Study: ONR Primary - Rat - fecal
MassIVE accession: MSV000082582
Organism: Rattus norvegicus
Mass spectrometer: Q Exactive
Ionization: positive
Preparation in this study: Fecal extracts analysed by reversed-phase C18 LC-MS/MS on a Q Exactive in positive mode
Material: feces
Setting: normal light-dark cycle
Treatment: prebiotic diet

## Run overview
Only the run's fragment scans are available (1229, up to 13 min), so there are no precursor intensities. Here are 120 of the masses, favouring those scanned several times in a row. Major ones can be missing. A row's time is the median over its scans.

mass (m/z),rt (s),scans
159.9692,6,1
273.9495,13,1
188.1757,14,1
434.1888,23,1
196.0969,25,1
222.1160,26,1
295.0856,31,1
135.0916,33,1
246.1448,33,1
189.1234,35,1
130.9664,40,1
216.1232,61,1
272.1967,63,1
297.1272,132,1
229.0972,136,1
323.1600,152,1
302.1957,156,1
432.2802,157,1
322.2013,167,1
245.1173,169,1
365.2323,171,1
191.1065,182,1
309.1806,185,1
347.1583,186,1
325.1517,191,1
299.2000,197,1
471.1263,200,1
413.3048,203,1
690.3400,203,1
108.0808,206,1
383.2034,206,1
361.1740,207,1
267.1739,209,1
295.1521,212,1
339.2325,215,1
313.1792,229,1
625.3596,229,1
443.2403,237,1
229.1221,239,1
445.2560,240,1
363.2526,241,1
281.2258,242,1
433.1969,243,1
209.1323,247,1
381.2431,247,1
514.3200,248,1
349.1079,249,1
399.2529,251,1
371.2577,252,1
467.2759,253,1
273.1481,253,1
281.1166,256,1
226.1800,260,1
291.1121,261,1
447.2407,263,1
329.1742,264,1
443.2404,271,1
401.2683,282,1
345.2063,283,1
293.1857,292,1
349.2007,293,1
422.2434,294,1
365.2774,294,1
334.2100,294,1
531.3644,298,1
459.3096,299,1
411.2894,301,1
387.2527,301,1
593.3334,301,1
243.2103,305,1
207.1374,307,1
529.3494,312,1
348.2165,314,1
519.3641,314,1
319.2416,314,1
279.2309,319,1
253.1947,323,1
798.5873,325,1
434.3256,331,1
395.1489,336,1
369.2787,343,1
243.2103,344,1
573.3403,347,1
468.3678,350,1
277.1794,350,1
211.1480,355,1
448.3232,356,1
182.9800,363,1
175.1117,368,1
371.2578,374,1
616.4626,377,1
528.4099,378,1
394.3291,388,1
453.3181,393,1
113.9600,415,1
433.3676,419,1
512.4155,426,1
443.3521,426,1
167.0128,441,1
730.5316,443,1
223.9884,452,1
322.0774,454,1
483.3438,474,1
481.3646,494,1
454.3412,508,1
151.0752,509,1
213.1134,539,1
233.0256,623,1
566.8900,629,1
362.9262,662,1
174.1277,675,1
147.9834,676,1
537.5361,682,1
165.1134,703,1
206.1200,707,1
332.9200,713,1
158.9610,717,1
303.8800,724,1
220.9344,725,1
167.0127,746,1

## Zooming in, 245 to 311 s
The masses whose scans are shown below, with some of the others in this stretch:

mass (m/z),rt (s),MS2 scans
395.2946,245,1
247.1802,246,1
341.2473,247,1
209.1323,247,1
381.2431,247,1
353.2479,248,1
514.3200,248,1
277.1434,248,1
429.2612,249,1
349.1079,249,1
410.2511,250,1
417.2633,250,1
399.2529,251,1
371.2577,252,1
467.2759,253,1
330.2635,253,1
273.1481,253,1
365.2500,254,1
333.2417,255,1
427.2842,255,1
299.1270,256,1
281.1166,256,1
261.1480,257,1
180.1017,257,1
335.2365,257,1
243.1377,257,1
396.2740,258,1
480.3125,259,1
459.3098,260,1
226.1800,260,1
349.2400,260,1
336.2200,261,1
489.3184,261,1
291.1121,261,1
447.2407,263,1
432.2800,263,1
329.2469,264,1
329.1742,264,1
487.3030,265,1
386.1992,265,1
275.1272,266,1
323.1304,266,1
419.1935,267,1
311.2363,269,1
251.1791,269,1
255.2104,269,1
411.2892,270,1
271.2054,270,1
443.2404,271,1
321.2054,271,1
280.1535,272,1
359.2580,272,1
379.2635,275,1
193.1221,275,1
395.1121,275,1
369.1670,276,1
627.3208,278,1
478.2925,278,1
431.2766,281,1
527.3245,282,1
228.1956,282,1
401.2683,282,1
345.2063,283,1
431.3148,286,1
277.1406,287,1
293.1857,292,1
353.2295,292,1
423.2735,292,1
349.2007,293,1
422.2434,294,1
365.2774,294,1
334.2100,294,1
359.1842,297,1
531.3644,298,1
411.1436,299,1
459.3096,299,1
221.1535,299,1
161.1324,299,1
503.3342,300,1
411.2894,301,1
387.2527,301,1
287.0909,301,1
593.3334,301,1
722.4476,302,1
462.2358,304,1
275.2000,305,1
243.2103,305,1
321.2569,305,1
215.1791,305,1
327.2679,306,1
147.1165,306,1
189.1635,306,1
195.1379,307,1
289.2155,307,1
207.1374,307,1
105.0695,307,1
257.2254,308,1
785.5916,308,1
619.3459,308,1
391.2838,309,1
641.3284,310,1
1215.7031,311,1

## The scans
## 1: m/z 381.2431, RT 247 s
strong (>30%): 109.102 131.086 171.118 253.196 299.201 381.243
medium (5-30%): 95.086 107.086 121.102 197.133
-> Best ion formula, uncertain: C25H33O3+. Confidence 0.69.
Assigned peaks: 381.243 C25H33O3+ (precursor); 299.201 C20H27O2+; 253.196 C19H25+; 197.133 C15H17+; 171.118 C13H15+; 131.086 C10H11+; 121.102 C9H13+; 109.102 C8H13+; 107.086 C8H11+; 95.086 C7H11+

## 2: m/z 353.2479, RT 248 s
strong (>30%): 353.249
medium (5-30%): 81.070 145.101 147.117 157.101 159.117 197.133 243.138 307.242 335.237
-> Ion formula C24H33O2+; adduct and structure open. Confidence 1.00. Likely class: Steroids and steroid derivatives. Possibly formed in the source.
Assigned peaks: 353.249 C24H33O2+ (precursor); 335.237 C24H31O+; 307.242 C23H31+; 243.138 C16H19O2+; 197.133 C15H17+; 159.117 C12H15+; 157.101 C12H13+; 147.117 C11H15+; 145.101 C11H13+; 81.070 C6H9+

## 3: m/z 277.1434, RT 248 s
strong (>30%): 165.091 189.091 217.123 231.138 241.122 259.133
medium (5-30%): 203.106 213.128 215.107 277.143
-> Likely formula C16H20O4 ([M+H]+, ion C16H21O4+). Confidence 0.85.
Assigned peaks: 277.143 C16H21O4+ (precursor); 259.133 C16H19O3+; 241.122 C16H17O2+; 231.138 C15H19O2+; 217.123 C14H17O2+; 215.107 C14H15O2+; 213.128 C15H17O+; 203.106 C13H15O2+; 189.091 C12H13O2+; 165.091 C10H13O2+
Possible structures (probability): CC1=C(C)C(=O)C(CCC2(C)CCC(=O)O2)=C(C)C1=O as [M+H]+ (21%); CC(=CCC1=C(C)C(=O)C(C)=C(C)C1=O)CCC(=O)O as [M+H]+ (16%); Tocopheronic acid, CC1=C(C)C(=O)C(CCC(C)(O)CCC(=O)O)=C(C)C1=O as [M+H-H2O]+ (7%); not listed (56%)

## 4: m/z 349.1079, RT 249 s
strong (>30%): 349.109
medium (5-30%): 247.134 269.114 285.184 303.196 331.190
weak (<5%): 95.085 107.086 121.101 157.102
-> Likely formula C16H22O5S ([M+Na]+, ion C16H22NaO5S+). Confidence 0.91.
Assigned peaks: 349.109 C16H22NaO5S+ (precursor); 269.114 C15H18NaO3+; 247.134 C15H19O3+; 157.102 C12H13+; 121.101 C9H13+; 107.086 C8H11+; 95.085 C7H11+

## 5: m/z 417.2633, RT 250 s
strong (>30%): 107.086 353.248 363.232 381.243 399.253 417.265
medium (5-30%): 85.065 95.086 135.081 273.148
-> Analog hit: Gitoxigenin | CC12CCC(O)CC1CCC1C2CCC2(C)C(C3=CC(=O)OC3)C(O)CC12O | [M+H-H2O]+ | delta +44.0262 | +C2H4O. That gives C25H37O5+. Treat the relationship as a lead only.
Assigned peaks: 417.265 C25H37O5+ (precursor); 399.253 C25H35O4+; 381.243 C25H33O3+; 363.232 C25H31O2+; 353.248 C24H33O2+; 135.081 C9H11O+; 107.086 C8H11+; 95.086 C7H11+

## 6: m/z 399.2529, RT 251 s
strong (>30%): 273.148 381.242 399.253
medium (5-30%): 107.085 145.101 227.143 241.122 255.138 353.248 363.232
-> Ion formula C25H35O4+; adduct and structure open. Confidence 1.00. Likely class: Prenol lipids.
Assigned peaks: 399.253 C25H35O4+ (precursor); 381.242 C25H33O3+; 363.232 C25H31O2+; 353.248 C24H33O2+; 273.148 C17H21O3+; 255.138 C17H19O2+; 241.122 C16H17O2+; 227.143 C16H19O+; 145.101 C11H13+; 107.085 C8H11+

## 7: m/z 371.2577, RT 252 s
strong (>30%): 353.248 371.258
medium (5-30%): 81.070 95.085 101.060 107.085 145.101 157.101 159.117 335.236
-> Ion formula C24H35O3+; adduct and structure open. Confidence 1.00. Likely class: Steroids and steroid derivatives.
Assigned peaks: 371.258 C24H35O3+ (precursor); 353.248 C24H33O2+; 335.236 C24H31O+; 159.117 C12H15+; 157.101 C12H13+; 145.101 C11H13+; 107.085 C8H11+; 101.060 C5H9O2+; 95.085 C7H11+; 81.070 C6H9+

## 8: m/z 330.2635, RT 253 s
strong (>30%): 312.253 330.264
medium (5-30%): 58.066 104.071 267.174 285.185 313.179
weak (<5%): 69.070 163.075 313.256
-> Ion formula C18H36NO4+; adduct and structure open. Confidence 1.00. Likely class: Carboxylic acids and derivatives.
Assigned peaks: 330.264 C18H36NO4+ (precursor); 312.253 C18H34NO3+; 163.075 C10H11O2+; 104.071 C4H10NO2+; 69.070 C5H9+; 58.066 C3H8N+
Possible structures for C18H35NO4 [M+H]+ (probability): C[N+](C)(CCCCCCCCCCCCCC(=O)O)CC(=O)[O-] (in silico) (12%); not listed (88%)

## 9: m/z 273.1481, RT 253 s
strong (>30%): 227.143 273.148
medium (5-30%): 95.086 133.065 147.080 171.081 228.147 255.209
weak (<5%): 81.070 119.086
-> Ion formula C17H21O3+; adduct and structure open. Confidence 1.00.
Assigned peaks: 273.148 C17H21O3+ (precursor); 227.143 C16H19O+; 171.081 C12H11O+; 147.080 C10H11O+; 133.065 C9H9O+; 119.086 C9H11+; 95.086 C7H11+; 81.070 C6H9+

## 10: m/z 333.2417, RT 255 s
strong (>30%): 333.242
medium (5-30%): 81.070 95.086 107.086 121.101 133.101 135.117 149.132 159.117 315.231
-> Likely formula C21H32O3 ([M+H]+, ion C21H33O3+). Confidence 0.74.
Assigned peaks: 333.242 C21H33O3+ (precursor); 315.231 C21H31O2+; 159.117 C12H15+; 149.132 C11H17+; 135.117 C10H15+; 133.101 C10H13+; 121.101 C9H13+; 107.086 C8H11+; 95.086 C7H11+; 81.070 C6H9+
Possible structures (probability): Tetrahydrodeoxycortisol, CC12CCC(O)CC1CCC1C2CCC2(C)C1CCC2(O)C(=O)CO as [M+H-H2O]+ (11%); CC12CC(=O)C3C(CCC4CCCCC43C)C1CCC2C(=O)CO as [M+H]+ (8%); CC12CCCC1C1CCC3CC(CC(=O)O)CC(=O)C3(C)C1CC2 as [M+H]+ (8%); Alfaxalone, CC(=O)C1CCC2C3CCC4CC(O)CCC4(C)C3C(=O)CC12C as [M+H]+ (5%); not listed (68%)

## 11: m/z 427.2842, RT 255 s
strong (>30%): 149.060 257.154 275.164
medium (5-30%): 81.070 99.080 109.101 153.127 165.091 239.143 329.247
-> Best ion formula, uncertain: C27H39O4+. Confidence 0.87.
Assigned peaks: 329.247 C22H33O2+; 275.164 C17H23O3+; 257.154 C17H21O2+; 239.143 C17H19O+; 165.091 C10H13O2+; 153.127 C10H17O+; 149.060 C9H9O2+; 109.101 C8H13+; 99.080 C6H11O+; 81.070 C6H9+

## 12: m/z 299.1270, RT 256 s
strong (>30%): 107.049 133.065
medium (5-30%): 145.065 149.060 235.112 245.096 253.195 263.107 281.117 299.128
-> Level 2: Enterolactone | C18H18O4 | [M+H]+ | O=C1OCC(Cc2cccc(O)c2)C1Cc1cccc(O)c1. Belongs to Lignans, neolignans and related compounds / Furanoid lignans.
Assigned peaks: 299.128 C18H19O4+ (precursor); 281.117 C18H17O3+; 263.107 C18H15O2+; 245.096 C18H13O+; 235.112 C17H15O+; 149.060 C9H9O2+; 145.065 C10H9O+; 133.065 C9H9O+; 107.049 C7H7O+ from *Cc1cccc(O)c1

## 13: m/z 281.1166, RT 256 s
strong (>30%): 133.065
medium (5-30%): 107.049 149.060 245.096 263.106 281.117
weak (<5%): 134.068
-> Comes out with scan 12, and the two masses fit one molecule, C18H18O4, as [M+H]+ there and [M+H-H2O]+ here. The ion is then C18H17O3+.
Assigned peaks: 281.117 C18H17O3+ (precursor); 263.106 C18H15O2+; 245.096 C18H13O+; 149.060 C9H9O2+; 133.065 C9H9O+; 107.049 C7H7O+

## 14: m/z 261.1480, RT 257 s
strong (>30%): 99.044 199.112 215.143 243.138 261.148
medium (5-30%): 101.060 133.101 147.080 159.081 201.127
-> Likely formula C16H20O3 ([M+H]+, ion C16H21O3+). Confidence 0.81.
Assigned peaks: 261.148 C16H21O3+ (precursor); 243.138 C16H19O2+; 215.143 C15H19O+; 201.127 C14H17O+; 199.112 C14H15O+; 159.081 C11H11O+; 147.080 C10H11O+; 133.101 C10H13+; 101.060 C5H9O2+; 99.044 C5H7O2+
Possible structures (probability): CC(O)C=CC1C=CC(=O)C1=CCCCCCC(=O)O as [M+H-H2O]+ (5%); CC=CCC1C=CC(=O)C1=CCC1CCCC(=O)O1 as [M+H]+ (5%); not listed (90%)

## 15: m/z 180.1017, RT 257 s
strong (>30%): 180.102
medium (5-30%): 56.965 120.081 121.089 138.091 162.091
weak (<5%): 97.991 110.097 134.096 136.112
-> Ion formula C10H14NO2+; adduct and structure open. Confidence 0.99.
Assigned peaks: 180.102 C10H14NO2+ (precursor); 162.091 C10H12NO+; 138.091 C8H12NO+; 136.112 C9H14N+; 134.096 C9H12N+; 121.089 C8H11N+•; 120.081 C8H10N+; 110.097 C7H12N+

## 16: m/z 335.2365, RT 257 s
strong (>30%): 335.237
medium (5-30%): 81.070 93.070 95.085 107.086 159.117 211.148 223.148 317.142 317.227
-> Ion formula C24H31O+; adduct and structure open. Confidence 0.97.
Assigned peaks: 335.237 C24H31O+ (precursor); 317.227 C24H29+; 223.148 C17H19+; 211.148 C16H19+; 159.117 C12H15+; 107.086 C8H11+; 95.085 C7H11+; 93.070 C7H9+; 81.070 C6H9+

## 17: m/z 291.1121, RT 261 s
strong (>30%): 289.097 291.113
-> Best ion formula, uncertain: C18H15N2O2+. This scan alone may not settle the call.

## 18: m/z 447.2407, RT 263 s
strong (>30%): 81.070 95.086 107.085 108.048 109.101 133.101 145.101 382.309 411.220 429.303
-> Precursor loses 2 H2O to 411.220. Small ions: 145.101 C11H13+, 133.101 C10H13+, 109.101 C8H13+, 107.085 C8H11+, 95.086 C7H11+, 81.070 C6H9+. No confident formula. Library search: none.

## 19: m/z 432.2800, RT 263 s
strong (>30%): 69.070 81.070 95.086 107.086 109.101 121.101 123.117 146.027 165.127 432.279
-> [M+Na]+ of C24H40O5; a weak lead is Muricholic acid, CC(CCC(=O)O)C1CCC2C3C(O)C(O)C4CC(O)CCC4(C)C3CCC12C or something close to it. The selected precursor is its M+1 isotope peak. Confidence 0.54.

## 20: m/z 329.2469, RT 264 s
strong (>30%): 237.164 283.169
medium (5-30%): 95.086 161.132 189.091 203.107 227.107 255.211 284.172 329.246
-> Best ion formula, uncertain: C22H33O2+. The call may need more than this one scan. Much of the strong signal is not assigned to this ion.

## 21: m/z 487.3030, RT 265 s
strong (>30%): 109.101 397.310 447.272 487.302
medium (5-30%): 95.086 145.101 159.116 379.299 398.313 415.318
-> Best ion formula, uncertain: C27H44NaO6+. Confidence 0.51.
Assigned peaks: 487.302 C27H44NaO6+ (precursor); 447.272 C24H40NaO6+; 415.318 C25H44NaO3+; 379.299 C25H40NaO+; 159.116 C12H15+; 145.101 C11H13+; 109.101 C8H13+; 95.086 C7H11+

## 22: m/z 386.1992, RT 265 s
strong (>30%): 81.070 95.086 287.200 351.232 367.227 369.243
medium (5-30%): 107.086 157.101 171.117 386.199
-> Small ions: 171.117 C13H15+, 157.101 C12H13+, 107.086 C8H11+, 95.086 C7H11+, 81.070 C6H9+. No confident formula. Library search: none.

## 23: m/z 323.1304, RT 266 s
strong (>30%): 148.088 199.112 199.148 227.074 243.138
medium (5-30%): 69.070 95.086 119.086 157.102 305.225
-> Ranked ion formulas (unconfirmed): C17H23O4S+, score 0.66. Top candidate: [M+H]+ of C17H22O4S. If C17H23O4S+: assigned ions: 243.138 C16H19O2+, 227.074 C11H15O3S+, 199.148 C15H19+, 199.112 C14H15O+, 157.102 C12H13+, 119.086 C9H11+, 95.086 C7H11+, 69.070 C5H9+. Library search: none.

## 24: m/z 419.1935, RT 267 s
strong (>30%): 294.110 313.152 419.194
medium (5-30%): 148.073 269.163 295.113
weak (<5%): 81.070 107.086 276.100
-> Likely formula C23H28N2O4 ([M+Na]+, ion C23H28N2NaO4+). Confidence 0.78.
Assigned peaks: 419.194 C23H28N2NaO4+ (precursor); 313.152 C16H22N2NaO3+; 294.110 C16H17NNaO3+; 276.100 C16H15NNaO2+; 269.163 C15H22N2NaO+; 148.073 C7H11NNaO+; 107.086 C8H11+; 81.070 C6H9+

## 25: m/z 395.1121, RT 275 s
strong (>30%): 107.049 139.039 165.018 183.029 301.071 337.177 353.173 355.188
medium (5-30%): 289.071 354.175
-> Likely formula C22H18O7 ([M+H]+, ion C22H19O7+). Confidence 0.98.
Assigned peaks: 301.071 C16H13O6+; 289.071 C15H13O6+; 183.029 C8H7O5+; 165.018 C8H5O4+; 139.039 C7H7O3+; 107.049 C7H7O+

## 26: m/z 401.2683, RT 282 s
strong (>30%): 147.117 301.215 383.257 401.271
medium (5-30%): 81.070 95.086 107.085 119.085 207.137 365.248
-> Ion formula C25H37O4+; adduct and structure open. Confidence 0.99.
Assigned peaks: 401.271 C25H37O4+ (precursor); 383.257 C25H35O3+; 365.248 C25H33O2+; 301.215 C20H29O2+; 207.137 C13H19O2+; 147.117 C11H15+; 119.085 C9H11+; 107.085 C8H11+; 95.086 C7H11+; 81.070 C6H9+

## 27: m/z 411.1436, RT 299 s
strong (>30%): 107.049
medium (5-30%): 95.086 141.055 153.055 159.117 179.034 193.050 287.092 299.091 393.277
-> Likely formula C23H22O7 ([M+H]+, ion C23H23O7+). Confidence 0.96. Likely class: Diarylheptanoids.
Assigned peaks: 299.091 C17H15O5+; 287.092 C16H15O5+; 193.050 C10H9O4+; 179.034 C9H7O4+; 159.117 C12H15+; 153.055 C8H9O3+; 141.055 C7H9O3+; 107.049 C7H7O+; 95.086 C7H11+
Possible structures for C23H22O7 [M+H]+ (probability): COc1cc(O)c(Cc2ccccc2O)c(O)c1C(=O)C(O)Cc1ccc(O)cc1 (in silico) (15%); not listed (85%)

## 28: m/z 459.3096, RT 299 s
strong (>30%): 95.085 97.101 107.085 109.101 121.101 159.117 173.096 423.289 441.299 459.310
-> Ion formula C28H43O5+; adduct and structure open. Confidence 0.98.
Assigned peaks: 459.310 C28H43O5+ (precursor); 441.299 C28H41O4+; 423.289 C28H39O3+; 173.096 C12H13O+; 159.117 C12H15+; 121.101 C9H13+; 109.101 C8H13+; 107.085 C8H11+; 97.101 C7H13+; 95.085 C7H11+

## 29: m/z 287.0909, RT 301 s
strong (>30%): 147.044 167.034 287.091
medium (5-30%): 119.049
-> Ion formula C16H15O5+; adduct and structure open. Confidence 1.00. Likely class: Flavonoids.
Assigned peaks: 287.091 C16H15O5+ (precursor); 167.034 C8H7O4+; 147.044 C9H7O2+; 119.049 C8H7O+

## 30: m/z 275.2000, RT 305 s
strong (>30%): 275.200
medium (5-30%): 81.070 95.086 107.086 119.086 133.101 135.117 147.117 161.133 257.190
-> Ion formula C18H27O2+; adduct and structure open. Confidence 1.00.
Assigned peaks: 275.200 C18H27O2+ (precursor); 257.190 C18H25O+; 161.133 C12H17+; 147.117 C11H15+; 135.117 C10H15+; 133.101 C10H13+; 119.086 C9H11+; 107.086 C8H11+; 95.086 C7H11+; 81.070 C6H9+

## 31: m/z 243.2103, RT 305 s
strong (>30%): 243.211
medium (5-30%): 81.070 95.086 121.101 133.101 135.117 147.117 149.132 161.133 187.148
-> Ion formula C18H27+; adduct and structure open. Confidence 1.00.
Assigned peaks: 243.211 C18H27+ (precursor); 187.148 C14H19+; 161.133 C12H17+; 149.132 C11H17+; 147.117 C11H15+; 135.117 C10H15+; 133.101 C10H13+; 121.101 C9H13+; 95.086 C7H11+; 81.070 C6H9+

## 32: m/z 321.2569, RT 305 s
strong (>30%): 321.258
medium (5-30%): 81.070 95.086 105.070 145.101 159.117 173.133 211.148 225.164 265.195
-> Ion formula C24H33+; adduct and structure open. Another ion of the same compound would help confirm this. Confidence 0.95.
Assigned peaks: 321.258 C24H33+ (precursor); 265.195 C20H25+; 225.164 C17H21+; 211.148 C16H19+; 173.133 C13H17+; 159.117 C12H15+; 145.101 C11H13+; 105.070 C8H9+; 95.086 C7H11+; 81.070 C6H9+

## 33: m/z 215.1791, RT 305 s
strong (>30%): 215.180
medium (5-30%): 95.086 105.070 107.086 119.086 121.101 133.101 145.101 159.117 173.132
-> Ion formula C16H23+; adduct and structure open. Possibly formed in the source. Confidence 1.00.
Assigned peaks: 215.180 C16H23+ (precursor); 173.132 C13H17+; 159.117 C12H15+; 145.101 C11H13+; 133.101 C10H13+; 121.101 C9H13+; 119.086 C9H11+; 107.086 C8H11+; 105.070 C8H9+; 95.086 C7H11+

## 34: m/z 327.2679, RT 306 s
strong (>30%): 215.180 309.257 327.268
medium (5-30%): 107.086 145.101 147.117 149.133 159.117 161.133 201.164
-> Ion formula C23H35O+; adduct and structure open. Confidence 0.96. Likely class: Steroids and steroid derivatives.
Assigned peaks: 327.268 C23H35O+ (precursor); 309.257 C23H33+; 215.180 C16H23+; 201.164 C15H21+; 161.133 C12H17+; 159.117 C12H15+; 149.133 C11H17+; 147.117 C11H15+; 145.101 C11H13+; 107.086 C8H11+

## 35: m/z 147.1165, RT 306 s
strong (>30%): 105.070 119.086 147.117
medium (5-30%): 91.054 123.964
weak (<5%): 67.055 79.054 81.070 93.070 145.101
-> Ion formula C11H15+; adduct and structure open. Confidence 1.00.
Assigned peaks: 147.117 C11H15+ (precursor); 119.086 C9H11+; 105.070 C8H9+; 93.070 C7H9+; 91.054 C7H7+; 81.070 C6H9+; 79.054 C6H7+; 67.055 C5H7+

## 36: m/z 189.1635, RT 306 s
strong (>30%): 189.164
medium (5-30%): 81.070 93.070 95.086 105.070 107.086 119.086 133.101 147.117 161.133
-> Ion formula C14H21+; adduct and structure open. Confidence 1.00.
Assigned peaks: 189.164 C14H21+ (precursor); 161.133 C12H17+; 147.117 C11H15+; 133.101 C10H13+; 119.086 C9H11+; 107.086 C8H11+; 105.070 C8H9+; 95.086 C7H11+; 93.070 C7H9+; 81.070 C6H9+

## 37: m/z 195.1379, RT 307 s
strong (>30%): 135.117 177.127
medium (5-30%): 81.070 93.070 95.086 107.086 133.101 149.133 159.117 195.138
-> Ion formula C12H19O2+; adduct and structure open. Confidence 1.00. Likely class: Lactones.
Assigned peaks: 195.138 C12H19O2+ (precursor); 177.127 C12H17O+; 159.117 C12H15+; 149.133 C11H17+; 135.117 C10H15+; 133.101 C10H13+; 107.086 C8H11+; 95.086 C7H11+; 93.070 C7H9+; 81.070 C6H9+

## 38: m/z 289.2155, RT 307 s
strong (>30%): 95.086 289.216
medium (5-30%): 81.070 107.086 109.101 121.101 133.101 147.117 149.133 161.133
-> Ion formula C19H29O2+; adduct and structure open. Confidence 1.00.
Assigned peaks: 289.216 C19H29O2+ (precursor); 161.133 C12H17+; 149.133 C11H17+; 147.117 C11H15+; 133.101 C10H13+; 121.101 C9H13+; 109.101 C8H13+; 107.086 C8H11+; 95.086 C7H11+; 81.070 C6H9+

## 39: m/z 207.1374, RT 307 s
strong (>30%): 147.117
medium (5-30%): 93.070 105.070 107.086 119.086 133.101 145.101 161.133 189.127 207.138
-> Ion formula C13H19O2+; adduct and structure open. Confidence 1.00.
Assigned peaks: 207.138 C13H19O2+ (precursor); 189.127 C13H17O+; 161.133 C12H17+; 147.117 C11H15+; 145.101 C11H13+; 133.101 C10H13+; 119.086 C9H11+; 107.086 C8H11+; 105.070 C8H9+; 93.070 C7H9+

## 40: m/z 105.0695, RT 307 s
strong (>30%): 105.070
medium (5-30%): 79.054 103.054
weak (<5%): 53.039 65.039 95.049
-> Ion formula C8H9+; adduct and structure open. Confidence 1.00.
Assigned peaks: 105.070 C8H9+ (precursor); 79.054 C6H7+; 65.039 C5H5+; 53.039 C4H5+

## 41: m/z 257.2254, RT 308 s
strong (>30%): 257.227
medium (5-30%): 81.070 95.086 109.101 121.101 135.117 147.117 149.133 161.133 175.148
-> Ion formula C19H29+; adduct and structure open. Confidence 1.00. Likely class: Steroids and steroid derivatives.
Assigned peaks: 257.227 C19H29+ (precursor); 175.148 C13H19+; 161.133 C12H17+; 149.133 C11H17+; 147.117 C11H15+; 135.117 C10H15+; 121.101 C9H13+; 109.101 C8H13+; 95.086 C7H11+; 81.070 C6H9+
Possible structures (probability): Androstane-3,17-diol, CC12CCC3C(CCC4CC(O)CCC43C)C1CCC2O as [M+H-2H2O]+ (8%); CC12CCCC1C1CC=C3CC(O)CCC3(C)C1CC2 as [M+H-H2O]+ (8%); CC12CCCC=C1CCC1C2CCC2(C)C(O)CCC12 as [M+H-H2O]+ (8%); not listed (76%)

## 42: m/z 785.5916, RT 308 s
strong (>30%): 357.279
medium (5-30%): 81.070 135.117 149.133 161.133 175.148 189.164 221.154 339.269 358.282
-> Ion formula C48H81O8+; adduct and structure open. Confidence 1.00. Likely class: Steroids and steroid derivatives.
Assigned peaks: 357.279 C24H37O2+; 339.269 C24H35O+; 221.154 C14H21O2+; 189.164 C14H21+; 175.148 C13H19+; 161.133 C12H17+; 149.133 C11H17+; 135.117 C10H15+; 81.070 C6H9+

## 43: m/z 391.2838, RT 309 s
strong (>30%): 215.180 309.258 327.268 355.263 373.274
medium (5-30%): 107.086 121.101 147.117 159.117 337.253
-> Tentative: 12-Ketolithocholic acid (C24H38O4, [M+H]+), CC(CCC(=O)O)C1CCC2C3CCC4CC(O)CCC4(C)C3CC(=O)C12C, or a close isomer. (Steroids and steroid derivatives).
Assigned peaks: 373.274 C24H37O3+; 355.263 C24H35O2+; 337.253 C24H33O+; 327.268 C23H35O+; 309.258 C23H33+; 215.180 C16H23+; 159.117 C12H15+; 147.117 C11H15+; 121.101 C9H13+; 107.086 C8H11+

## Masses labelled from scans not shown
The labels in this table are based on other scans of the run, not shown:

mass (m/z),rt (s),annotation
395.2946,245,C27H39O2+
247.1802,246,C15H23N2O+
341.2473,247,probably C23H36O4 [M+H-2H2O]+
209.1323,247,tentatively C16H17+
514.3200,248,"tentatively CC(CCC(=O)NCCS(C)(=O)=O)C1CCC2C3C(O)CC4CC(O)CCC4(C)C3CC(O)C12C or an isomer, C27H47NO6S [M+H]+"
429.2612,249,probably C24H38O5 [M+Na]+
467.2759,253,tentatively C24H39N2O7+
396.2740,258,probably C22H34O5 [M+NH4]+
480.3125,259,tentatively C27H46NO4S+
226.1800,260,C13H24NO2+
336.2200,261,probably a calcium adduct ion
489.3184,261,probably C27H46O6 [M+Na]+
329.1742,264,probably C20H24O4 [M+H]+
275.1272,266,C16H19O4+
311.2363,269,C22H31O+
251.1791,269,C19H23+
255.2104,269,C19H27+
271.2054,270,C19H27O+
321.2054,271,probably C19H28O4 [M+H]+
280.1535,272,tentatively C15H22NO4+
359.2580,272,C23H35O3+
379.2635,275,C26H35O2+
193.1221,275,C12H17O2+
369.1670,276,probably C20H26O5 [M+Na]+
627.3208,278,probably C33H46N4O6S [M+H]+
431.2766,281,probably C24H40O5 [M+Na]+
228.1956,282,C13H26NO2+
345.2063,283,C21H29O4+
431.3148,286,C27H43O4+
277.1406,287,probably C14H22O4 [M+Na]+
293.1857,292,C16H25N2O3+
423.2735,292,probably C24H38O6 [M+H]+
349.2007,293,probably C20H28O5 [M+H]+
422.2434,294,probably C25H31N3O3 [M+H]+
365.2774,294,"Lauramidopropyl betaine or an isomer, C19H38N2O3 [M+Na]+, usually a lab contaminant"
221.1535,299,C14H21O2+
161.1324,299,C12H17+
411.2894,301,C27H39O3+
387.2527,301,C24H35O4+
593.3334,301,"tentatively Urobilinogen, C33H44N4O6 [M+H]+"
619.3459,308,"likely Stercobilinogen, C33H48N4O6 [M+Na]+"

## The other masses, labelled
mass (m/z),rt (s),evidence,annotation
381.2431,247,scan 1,tentatively C25H33O3+
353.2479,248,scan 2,C24H33O2+
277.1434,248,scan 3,probably C16H20O4 [M+H]+
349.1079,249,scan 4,probably C16H22O5S [M+Na]+
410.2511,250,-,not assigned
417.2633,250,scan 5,C25H37O5+
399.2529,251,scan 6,C25H35O4+
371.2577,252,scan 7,C24H35O3+
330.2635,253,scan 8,C18H36NO4+
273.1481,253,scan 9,C17H21O3+
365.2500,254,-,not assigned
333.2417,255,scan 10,probably C21H32O3 [M+H]+
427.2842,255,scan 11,tentatively C27H39O4+
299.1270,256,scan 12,"putatively Enterolactone, C18H18O4 [M+H]+"
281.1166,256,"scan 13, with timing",probably [M+H-H2O]+ of the molecule that gives 299.1270 (putatively Enterolactone)
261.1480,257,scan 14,probably C16H20O3 [M+H]+
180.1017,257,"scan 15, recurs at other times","C10H14NO2+ (perhaps background, or a peak's tail)"
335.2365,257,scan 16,C24H31O+
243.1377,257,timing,probably [M+H-H2O]+ of the molecule that gives 261.1480 (C16H20O3)
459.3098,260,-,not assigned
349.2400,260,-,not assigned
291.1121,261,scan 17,tentatively C18H15N2O2+
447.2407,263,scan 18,not assigned
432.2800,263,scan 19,perhaps an isotope peak of C24H40NaO5+
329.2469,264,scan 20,tentatively C22H33O2+ (the spectrum may be mixed)
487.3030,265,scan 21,tentatively C27H44NaO6+
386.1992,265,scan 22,not assigned
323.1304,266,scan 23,not assigned
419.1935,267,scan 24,probably C23H28N2O4 [M+Na]+
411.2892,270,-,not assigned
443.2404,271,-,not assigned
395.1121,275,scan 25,probably C22H18O7 [M+H]+
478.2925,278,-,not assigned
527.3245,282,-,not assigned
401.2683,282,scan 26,C25H37O4+
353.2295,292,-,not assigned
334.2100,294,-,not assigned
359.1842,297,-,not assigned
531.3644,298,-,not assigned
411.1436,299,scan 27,probably C23H22O7 [M+H]+
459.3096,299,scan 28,C28H43O5+
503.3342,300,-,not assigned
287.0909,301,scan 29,C16H15O5+
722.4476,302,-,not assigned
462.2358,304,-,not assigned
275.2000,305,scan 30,C18H27O2+
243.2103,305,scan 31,C18H27+
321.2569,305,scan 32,probably C24H33+
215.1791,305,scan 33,C16H23+
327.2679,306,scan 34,C23H35O+
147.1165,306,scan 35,C11H15+
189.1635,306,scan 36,C14H21+
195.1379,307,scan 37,C12H19O2+
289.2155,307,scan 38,C19H29O2+
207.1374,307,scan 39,C13H19O2+
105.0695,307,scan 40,C8H9+
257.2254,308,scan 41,C19H29+
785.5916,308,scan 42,C48H81O8+
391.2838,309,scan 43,"tentatively 12-Ketolithocholic acid or an isomer, C24H38O4 [M+H]+"
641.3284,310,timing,probably [M+2Na-H]+ of the molecule that gives 619.3459 (likely Stercobilinogen)
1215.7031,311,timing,probably [2M+Na]+ of the molecule that gives 619.3459 (likely Stercobilinogen)

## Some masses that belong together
- At 256 s, 2 masses probably come from one molecule, putatively Enterolactone (C18H18O4): 299.1270 [M+H]+ and 281.1166 [M+H-H2O]+.
- At 257 s, 2 masses probably come from one molecule, C16H20O3: 261.1480 [M+H]+ and 243.1377 [M+H-H2O]+.
- At 308 s, 3 masses probably come from one molecule, likely Stercobilinogen (C33H48N4O6): 619.3459 [M+Na]+, 641.3284 [M+2Na-H]+ and 1215.7031 [2M+Na]+.